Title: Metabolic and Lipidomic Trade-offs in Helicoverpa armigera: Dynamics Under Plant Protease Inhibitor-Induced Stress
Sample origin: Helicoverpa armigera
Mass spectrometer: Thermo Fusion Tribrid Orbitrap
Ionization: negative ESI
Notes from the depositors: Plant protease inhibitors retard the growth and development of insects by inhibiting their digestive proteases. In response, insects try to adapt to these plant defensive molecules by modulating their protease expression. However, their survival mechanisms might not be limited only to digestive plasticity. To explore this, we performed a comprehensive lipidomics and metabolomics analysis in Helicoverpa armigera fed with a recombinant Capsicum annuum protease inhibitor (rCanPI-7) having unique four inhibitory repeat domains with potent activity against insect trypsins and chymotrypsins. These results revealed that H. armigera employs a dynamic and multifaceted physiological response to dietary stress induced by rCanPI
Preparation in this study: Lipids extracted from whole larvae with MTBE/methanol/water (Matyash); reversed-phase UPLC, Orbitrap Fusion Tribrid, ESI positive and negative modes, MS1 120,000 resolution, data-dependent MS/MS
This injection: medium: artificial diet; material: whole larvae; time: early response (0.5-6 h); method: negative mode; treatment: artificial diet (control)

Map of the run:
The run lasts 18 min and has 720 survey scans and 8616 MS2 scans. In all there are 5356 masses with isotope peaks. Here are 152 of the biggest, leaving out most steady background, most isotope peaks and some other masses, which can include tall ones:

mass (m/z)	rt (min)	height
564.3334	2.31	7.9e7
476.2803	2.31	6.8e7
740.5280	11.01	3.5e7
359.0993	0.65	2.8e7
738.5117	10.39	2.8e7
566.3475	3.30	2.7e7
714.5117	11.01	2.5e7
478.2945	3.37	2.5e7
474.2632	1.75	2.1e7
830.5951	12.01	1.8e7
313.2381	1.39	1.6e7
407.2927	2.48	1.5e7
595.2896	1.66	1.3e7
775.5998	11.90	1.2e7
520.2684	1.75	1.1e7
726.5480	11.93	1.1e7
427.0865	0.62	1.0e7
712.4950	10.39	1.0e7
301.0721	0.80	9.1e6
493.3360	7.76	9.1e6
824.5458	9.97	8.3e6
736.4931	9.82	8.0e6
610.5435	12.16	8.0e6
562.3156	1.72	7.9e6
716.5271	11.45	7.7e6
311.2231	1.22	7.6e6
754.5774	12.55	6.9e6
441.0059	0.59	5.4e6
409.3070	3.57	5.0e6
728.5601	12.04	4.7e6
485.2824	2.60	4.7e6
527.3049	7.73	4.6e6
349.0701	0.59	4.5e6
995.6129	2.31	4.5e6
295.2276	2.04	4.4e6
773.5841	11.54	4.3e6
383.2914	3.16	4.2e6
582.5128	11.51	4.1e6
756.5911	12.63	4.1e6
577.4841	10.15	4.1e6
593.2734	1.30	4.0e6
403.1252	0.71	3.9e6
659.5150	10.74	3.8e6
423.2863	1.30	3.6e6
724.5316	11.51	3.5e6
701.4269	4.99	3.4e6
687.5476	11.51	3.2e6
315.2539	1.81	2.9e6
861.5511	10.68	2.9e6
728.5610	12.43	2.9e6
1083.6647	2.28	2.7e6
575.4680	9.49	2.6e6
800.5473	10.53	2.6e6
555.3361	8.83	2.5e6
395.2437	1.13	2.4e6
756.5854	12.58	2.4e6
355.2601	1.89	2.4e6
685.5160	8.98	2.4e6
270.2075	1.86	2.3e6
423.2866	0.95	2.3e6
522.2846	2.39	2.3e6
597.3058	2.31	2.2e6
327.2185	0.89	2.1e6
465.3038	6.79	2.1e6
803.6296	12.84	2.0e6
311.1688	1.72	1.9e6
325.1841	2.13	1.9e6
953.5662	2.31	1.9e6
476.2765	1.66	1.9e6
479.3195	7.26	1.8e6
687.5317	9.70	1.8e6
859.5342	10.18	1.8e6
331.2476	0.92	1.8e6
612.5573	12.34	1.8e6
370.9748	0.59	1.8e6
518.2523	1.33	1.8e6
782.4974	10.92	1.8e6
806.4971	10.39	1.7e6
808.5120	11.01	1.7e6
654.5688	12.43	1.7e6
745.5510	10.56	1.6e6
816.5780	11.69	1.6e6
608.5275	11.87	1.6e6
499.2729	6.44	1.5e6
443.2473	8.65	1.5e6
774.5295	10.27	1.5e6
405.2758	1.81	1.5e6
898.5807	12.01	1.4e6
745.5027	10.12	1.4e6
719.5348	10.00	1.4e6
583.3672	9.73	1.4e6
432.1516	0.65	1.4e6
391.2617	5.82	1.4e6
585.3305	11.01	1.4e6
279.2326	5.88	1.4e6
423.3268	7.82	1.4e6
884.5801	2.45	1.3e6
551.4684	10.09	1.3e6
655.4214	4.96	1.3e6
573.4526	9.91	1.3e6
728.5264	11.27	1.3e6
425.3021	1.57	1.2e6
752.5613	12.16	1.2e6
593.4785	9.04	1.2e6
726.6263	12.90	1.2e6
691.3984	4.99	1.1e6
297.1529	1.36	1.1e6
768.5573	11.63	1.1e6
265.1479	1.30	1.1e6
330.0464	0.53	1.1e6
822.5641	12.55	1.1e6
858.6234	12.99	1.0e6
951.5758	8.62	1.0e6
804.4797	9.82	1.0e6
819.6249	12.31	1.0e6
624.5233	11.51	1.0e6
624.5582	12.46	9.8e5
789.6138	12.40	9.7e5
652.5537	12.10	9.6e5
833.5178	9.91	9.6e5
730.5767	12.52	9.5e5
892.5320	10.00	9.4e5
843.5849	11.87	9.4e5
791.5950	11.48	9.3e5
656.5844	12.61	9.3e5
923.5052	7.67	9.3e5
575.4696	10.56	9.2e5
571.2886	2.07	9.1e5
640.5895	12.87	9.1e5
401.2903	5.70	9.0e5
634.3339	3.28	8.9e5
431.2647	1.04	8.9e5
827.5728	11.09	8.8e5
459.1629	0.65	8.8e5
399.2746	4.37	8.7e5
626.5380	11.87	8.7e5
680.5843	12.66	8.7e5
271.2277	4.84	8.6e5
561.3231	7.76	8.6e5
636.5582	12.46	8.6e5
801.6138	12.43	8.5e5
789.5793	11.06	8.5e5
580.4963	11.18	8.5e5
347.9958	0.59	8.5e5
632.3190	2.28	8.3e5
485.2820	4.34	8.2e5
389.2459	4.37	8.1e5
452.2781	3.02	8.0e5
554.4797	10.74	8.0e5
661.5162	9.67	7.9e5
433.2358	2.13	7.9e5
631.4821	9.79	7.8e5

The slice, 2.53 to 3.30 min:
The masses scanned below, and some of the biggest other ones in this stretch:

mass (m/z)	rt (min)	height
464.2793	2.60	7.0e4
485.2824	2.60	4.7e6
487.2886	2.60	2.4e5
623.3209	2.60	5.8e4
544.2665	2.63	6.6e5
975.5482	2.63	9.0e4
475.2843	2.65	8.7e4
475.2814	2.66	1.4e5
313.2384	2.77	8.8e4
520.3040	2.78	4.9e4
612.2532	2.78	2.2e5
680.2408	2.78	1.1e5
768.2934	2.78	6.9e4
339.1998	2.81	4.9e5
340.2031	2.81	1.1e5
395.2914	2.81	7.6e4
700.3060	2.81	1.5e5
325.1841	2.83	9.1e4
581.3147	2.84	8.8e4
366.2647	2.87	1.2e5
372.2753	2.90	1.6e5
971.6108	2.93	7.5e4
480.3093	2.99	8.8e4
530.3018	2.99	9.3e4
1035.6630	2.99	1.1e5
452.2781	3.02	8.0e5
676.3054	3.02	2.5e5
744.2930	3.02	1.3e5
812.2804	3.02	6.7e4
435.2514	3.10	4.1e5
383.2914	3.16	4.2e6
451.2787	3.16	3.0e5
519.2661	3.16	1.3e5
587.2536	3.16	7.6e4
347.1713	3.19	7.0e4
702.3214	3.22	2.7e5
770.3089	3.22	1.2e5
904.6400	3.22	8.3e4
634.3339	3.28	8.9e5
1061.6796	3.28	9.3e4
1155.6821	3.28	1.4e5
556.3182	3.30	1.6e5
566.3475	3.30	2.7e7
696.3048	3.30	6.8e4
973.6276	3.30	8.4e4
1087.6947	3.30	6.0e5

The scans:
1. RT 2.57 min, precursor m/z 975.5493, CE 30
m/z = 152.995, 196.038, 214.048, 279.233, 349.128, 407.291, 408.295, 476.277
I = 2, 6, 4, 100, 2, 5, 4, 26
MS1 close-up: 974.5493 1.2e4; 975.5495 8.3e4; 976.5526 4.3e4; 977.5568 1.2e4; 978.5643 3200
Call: Tentative composition C46H86N2NaO14P2-. Another ion of the same compound would help confirm this. (p = 0.79).
Peaks:
279.233 C18H31O2-

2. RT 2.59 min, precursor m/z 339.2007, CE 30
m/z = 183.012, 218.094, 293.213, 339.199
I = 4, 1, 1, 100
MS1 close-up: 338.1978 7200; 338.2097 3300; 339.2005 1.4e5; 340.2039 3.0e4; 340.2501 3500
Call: Likely formula C19H32O3S ([M-H]-, ion C19H31O3S-). (p = 0.74).
Possible structures for C19H32O3S [M-H]- (probability):
4-tridecan-3-ylbenzenesulfonic acid, CCCCCCCCCCC(CC)c1ccc(S(=O)(=O)O)cc1, p=14%
4-(5-methyldodecan-3-yl)benzenesulfonic acid, CCCCCCCC(C)CC(CC)c1ccc(S(=O)(=O)O)cc1, p=3%
something else, p=83%
Peaks:
183.012 C8H7O3S- (loss of C11H24)
293.213 C18H29O3- (loss of CH2S)
339.199 precursor

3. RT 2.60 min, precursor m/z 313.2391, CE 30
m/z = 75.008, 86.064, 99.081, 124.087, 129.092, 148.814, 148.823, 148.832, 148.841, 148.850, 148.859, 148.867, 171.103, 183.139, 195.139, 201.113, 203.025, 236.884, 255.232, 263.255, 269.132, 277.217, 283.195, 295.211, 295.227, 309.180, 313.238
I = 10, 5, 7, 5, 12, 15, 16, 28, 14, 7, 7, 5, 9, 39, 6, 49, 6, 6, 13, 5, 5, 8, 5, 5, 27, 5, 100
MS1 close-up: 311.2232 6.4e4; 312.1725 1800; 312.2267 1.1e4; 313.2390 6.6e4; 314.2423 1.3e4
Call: Likely formula C18H34O4 ([M-H]-, ion C18H33O4-). (p = 0.97). Likely class: Fatty Acyls.
Peaks:
75.008 C2H3O3-
99.081 C6H11O-
129.092 C7H13O2- (loss of C11H20O2)
171.103 C9H15O3- (loss of C9H18O)
183.139 C11H19O2- (loss of C7H14O2)
195.139 C12H19O2- (loss of C6H14O2)
201.113 C10H17O4- (loss of C8H16)
255.232 C16H31O2- (loss of C2H2O2)
277.217 C18H29O2- (loss of 2 H2O)
295.227 C18H31O3- (loss of H2O)
313.238 precursor

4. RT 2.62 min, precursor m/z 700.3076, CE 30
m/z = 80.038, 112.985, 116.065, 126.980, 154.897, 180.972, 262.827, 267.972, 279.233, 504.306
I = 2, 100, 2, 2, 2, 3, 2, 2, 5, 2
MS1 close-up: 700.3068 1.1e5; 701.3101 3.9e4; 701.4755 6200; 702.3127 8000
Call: Unknown.

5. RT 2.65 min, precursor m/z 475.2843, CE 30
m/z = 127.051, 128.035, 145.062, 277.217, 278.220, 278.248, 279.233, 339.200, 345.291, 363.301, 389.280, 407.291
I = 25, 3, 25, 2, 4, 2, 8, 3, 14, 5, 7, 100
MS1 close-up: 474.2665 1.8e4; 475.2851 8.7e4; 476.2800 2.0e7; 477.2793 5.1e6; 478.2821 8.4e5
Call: Tentative formulas, best first: C23H43N2O6S- 0.13.

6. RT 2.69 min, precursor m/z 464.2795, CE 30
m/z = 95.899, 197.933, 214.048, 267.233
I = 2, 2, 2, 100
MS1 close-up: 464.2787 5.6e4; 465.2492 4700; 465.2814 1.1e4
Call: LPE 17:1, C22H44NO7P, [M-H]-; lysophosphatidylethanolamine by its class-specific fragments.
Peaks:
267.233 C17H31O2- (loss of C5H12NO5P)

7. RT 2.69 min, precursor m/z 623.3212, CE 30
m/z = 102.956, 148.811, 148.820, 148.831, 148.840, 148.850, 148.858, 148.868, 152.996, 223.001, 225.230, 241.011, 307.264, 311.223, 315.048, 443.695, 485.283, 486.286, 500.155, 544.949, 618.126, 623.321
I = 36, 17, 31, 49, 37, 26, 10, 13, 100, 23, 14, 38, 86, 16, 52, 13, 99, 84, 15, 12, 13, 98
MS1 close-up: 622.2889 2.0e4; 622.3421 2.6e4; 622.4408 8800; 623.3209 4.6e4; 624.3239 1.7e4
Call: LPI 20:2, C29H53O12P, [M-H]-; lysophosphatidylinositol by its class-specific fragments.
Peaks:
152.996 C3H6O5P-
223.001 C6H8O7P-
241.011 C6H10O8P-
307.264 C20H35O2-
311.223 C18H31O4-
315.048 C9H16O10P-
486.286 C25H42O9-•
623.321 precursor

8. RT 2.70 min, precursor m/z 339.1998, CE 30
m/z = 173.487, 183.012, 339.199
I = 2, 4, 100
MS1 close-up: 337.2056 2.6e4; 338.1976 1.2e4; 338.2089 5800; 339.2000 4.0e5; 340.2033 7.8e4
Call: Tentative composition C19H31O3S-. A better scan would help confirm this. (p = 0.81).
Possible structures for C19H32O3S [M-H]- (probability):
4-tridecan-3-ylbenzenesulfonic acid, CCCCCCCCCCC(CC)c1ccc(S(=O)(=O)O)cc1, p=10%
something else, p=90%
Peaks:
183.012 C8H7O3S- (loss of C11H24)
339.199 precursor

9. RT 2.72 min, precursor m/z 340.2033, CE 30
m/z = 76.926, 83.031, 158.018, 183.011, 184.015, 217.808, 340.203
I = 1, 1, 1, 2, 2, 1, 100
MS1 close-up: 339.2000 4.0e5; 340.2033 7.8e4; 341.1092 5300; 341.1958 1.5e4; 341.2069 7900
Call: Tentative composition C19H31O3S-. What was isolated is the M+1 isotope of that ion.

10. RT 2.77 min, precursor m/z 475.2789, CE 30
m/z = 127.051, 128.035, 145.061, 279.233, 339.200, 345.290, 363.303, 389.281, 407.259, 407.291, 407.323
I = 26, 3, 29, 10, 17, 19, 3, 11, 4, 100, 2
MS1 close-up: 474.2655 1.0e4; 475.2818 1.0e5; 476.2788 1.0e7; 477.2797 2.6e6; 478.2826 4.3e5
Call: Unknown.

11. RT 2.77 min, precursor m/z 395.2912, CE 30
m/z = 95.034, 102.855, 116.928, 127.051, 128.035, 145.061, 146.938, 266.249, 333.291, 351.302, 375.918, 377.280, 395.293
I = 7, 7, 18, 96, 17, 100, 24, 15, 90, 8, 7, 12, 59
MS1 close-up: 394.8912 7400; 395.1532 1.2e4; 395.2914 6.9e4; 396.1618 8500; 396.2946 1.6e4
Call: Likely formula C22H40N2O4 ([M-H]-, ion C22H39N2O4-). (p = 0.93). Likely class: Carboxylic acids and derivatives.
Peaks:
127.051 C5H7N2O2-
128.035 C5H6NO3-
145.061 C5H9N2O3-
266.249 C17H32NO- (loss of C5H7NO3)
333.291 C21H37N2O- (loss of CH2O3)
351.302 C21H39N2O2- (loss of CO2)
377.280 C22H37N2O3- (loss of H2O)
395.293 precursor

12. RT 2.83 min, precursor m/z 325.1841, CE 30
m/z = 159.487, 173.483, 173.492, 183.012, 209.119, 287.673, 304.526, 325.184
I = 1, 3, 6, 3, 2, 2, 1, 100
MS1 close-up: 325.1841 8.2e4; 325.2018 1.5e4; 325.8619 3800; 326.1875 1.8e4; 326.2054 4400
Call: Tentative composition C18H29O3S-. A better scan would help confirm this.

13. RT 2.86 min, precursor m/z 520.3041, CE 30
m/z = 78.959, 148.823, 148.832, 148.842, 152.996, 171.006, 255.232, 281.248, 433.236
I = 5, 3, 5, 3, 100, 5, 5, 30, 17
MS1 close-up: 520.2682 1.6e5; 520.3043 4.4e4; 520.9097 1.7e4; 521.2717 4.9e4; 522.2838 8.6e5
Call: Likely formula C25H48NO8P ([M-H]-, ion C25H47NO8P-). (p = 0.78) Likely class: Glycerophospholipids. The spectrum may be mixed.
Peaks:
78.959 O3P-
152.996 C3H6O5P-
171.006 C3H8O6P-
255.232 C16H31O2-
281.248 C18H33O2-
433.236 C21H38O7P- (loss of C4H9NO)

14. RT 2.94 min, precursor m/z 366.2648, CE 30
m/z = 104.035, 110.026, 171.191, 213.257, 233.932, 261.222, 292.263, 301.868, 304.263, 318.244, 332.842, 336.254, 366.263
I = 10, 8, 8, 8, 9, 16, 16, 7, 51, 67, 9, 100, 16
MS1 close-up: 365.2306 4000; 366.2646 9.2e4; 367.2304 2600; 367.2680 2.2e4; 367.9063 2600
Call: Tentatively the lipid FA 18:2 amide of serine (C21H37NO4, [M-H]-). (p = 0.65).
Peaks:
104.035 C3H6NO3-
213.257 C15H33- (loss of C6H3NO4)
261.222 C18H29O- (loss of C3H7NO3)
292.263 C19H34NO- (loss of C2H2O3)
304.263 C20H34NO- (loss of CH2O3)
318.244 C20H32NO2- (loss of CH4O2)
336.254 C20H34NO3- (loss of CH2O)
366.263 precursor

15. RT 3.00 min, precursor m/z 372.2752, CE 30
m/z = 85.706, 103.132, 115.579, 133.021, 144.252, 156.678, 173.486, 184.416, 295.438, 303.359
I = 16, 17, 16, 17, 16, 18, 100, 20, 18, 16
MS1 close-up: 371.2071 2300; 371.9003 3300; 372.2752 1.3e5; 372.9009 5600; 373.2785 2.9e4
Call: Tentative composition C20H38NO5-. Some main peaks are unassigned, so the spectrum may be mixed.

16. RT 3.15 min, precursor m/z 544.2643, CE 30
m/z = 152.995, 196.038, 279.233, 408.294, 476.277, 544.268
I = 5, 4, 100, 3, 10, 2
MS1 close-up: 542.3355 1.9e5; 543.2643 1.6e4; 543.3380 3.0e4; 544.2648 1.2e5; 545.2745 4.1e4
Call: Probably LPE 18:2, C23H44NO7P, as [M-H+HCOONa]-. Another ion of the same compound would help confirm this. (p = 0.71).
Peaks:
279.233 C18H31O2-
544.268 precursor

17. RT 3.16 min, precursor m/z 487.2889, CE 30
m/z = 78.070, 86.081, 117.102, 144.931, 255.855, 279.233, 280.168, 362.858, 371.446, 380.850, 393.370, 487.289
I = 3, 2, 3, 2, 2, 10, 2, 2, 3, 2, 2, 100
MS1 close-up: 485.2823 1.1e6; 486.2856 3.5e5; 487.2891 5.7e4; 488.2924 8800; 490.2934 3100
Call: Tentative composition C25H43O9-. A better scan would help confirm this.

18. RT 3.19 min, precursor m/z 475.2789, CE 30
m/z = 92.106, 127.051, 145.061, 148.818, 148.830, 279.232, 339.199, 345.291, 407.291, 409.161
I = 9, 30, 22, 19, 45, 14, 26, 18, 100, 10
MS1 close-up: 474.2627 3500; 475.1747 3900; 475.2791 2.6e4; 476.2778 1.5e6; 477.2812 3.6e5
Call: Unassigned.

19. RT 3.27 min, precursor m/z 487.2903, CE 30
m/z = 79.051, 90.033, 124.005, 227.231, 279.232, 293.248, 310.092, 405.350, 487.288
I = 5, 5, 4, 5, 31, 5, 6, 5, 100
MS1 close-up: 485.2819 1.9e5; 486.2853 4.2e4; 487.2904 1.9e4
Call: Tentative composition C25H43O9-. (p = 0.63).
Peaks:
279.232 C18H31O2-
293.248 C19H33O2- (loss of C6H10O7)
487.288 precursor

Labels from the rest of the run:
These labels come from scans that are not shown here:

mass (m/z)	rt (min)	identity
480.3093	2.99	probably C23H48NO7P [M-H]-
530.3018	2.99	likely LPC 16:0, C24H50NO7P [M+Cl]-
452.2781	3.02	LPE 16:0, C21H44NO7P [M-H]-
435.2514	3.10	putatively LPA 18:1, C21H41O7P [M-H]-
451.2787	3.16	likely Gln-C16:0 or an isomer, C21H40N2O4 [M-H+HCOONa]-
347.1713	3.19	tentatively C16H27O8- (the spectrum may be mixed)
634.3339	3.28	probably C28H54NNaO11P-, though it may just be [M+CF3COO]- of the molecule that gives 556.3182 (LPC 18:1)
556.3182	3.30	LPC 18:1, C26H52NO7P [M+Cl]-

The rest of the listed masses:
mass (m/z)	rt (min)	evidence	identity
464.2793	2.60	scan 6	LPE 17:1, C22H44NO7P [M-H]-
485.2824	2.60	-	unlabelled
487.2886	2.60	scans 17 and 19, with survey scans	probably an isotope peak of 485.2824, and not the ion that its scan alone suggests
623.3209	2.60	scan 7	LPI 20:2, C29H53O12P [M-H]-
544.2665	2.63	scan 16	likely LPE 18:2, C23H44NO7P [M-H+HCOONa]-
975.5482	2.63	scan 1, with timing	probably [2M+Na-2H]- of the molecule that gives 544.2665 (likely LPE 18:2)
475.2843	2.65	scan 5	unlabelled
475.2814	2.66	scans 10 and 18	unlabelled
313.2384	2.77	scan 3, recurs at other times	probably C18H34O4 [M-H]- (perhaps background, or a peak's tail)
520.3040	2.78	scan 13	probably C25H48NO8P [M-H]- (the spectrum may be mixed)
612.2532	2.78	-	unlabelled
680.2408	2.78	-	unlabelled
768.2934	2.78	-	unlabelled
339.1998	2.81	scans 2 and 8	probably C19H32O3S [M-H]-
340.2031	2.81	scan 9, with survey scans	probably an isotope peak of 339.1998
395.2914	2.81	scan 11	probably C22H40N2O4 [M-H]-
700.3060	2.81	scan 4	unlabelled
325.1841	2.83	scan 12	tentatively C18H29O3S-
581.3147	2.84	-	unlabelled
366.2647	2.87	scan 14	tentatively FA 18:2 amide of serine, C21H37NO4 [M-H]-
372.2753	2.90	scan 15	tentatively C20H38NO5- (the spectrum may be mixed)
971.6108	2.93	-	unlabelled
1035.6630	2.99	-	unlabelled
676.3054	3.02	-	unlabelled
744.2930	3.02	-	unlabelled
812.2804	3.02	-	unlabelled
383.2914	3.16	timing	probably [M-H]- of the molecule that gives 451.2787 (likely Gln-C16:0 or an isomer)
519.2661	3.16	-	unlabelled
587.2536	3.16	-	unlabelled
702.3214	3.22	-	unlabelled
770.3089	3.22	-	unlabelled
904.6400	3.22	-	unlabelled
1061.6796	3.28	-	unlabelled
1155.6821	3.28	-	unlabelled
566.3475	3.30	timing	probably [M+HCOO]- of the molecule that gives 556.3182 (LPC 18:1)
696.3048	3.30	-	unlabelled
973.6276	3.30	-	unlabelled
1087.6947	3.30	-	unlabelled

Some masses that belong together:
- At 2.63 min, 2 masses probably come from one molecule, likely LPE 18:2 (C23H44NO7P): 544.2665 [M-H+HCOONa]- and 975.5482 [2M+Na-2H]-.
- At 3.16 min, 2 masses probably come from one molecule, likely Gln-C16:0 or an isomer (C21H40N2O4): 451.2787 [M-H+HCOONa]- and 383.2914 [M-H]-.
- At 3.30 min, 2 masses probably come from one molecule, LPC 18:1 (C26H52NO7P): 556.3182 [M+Cl]- and 566.3475 [M+HCOO]-.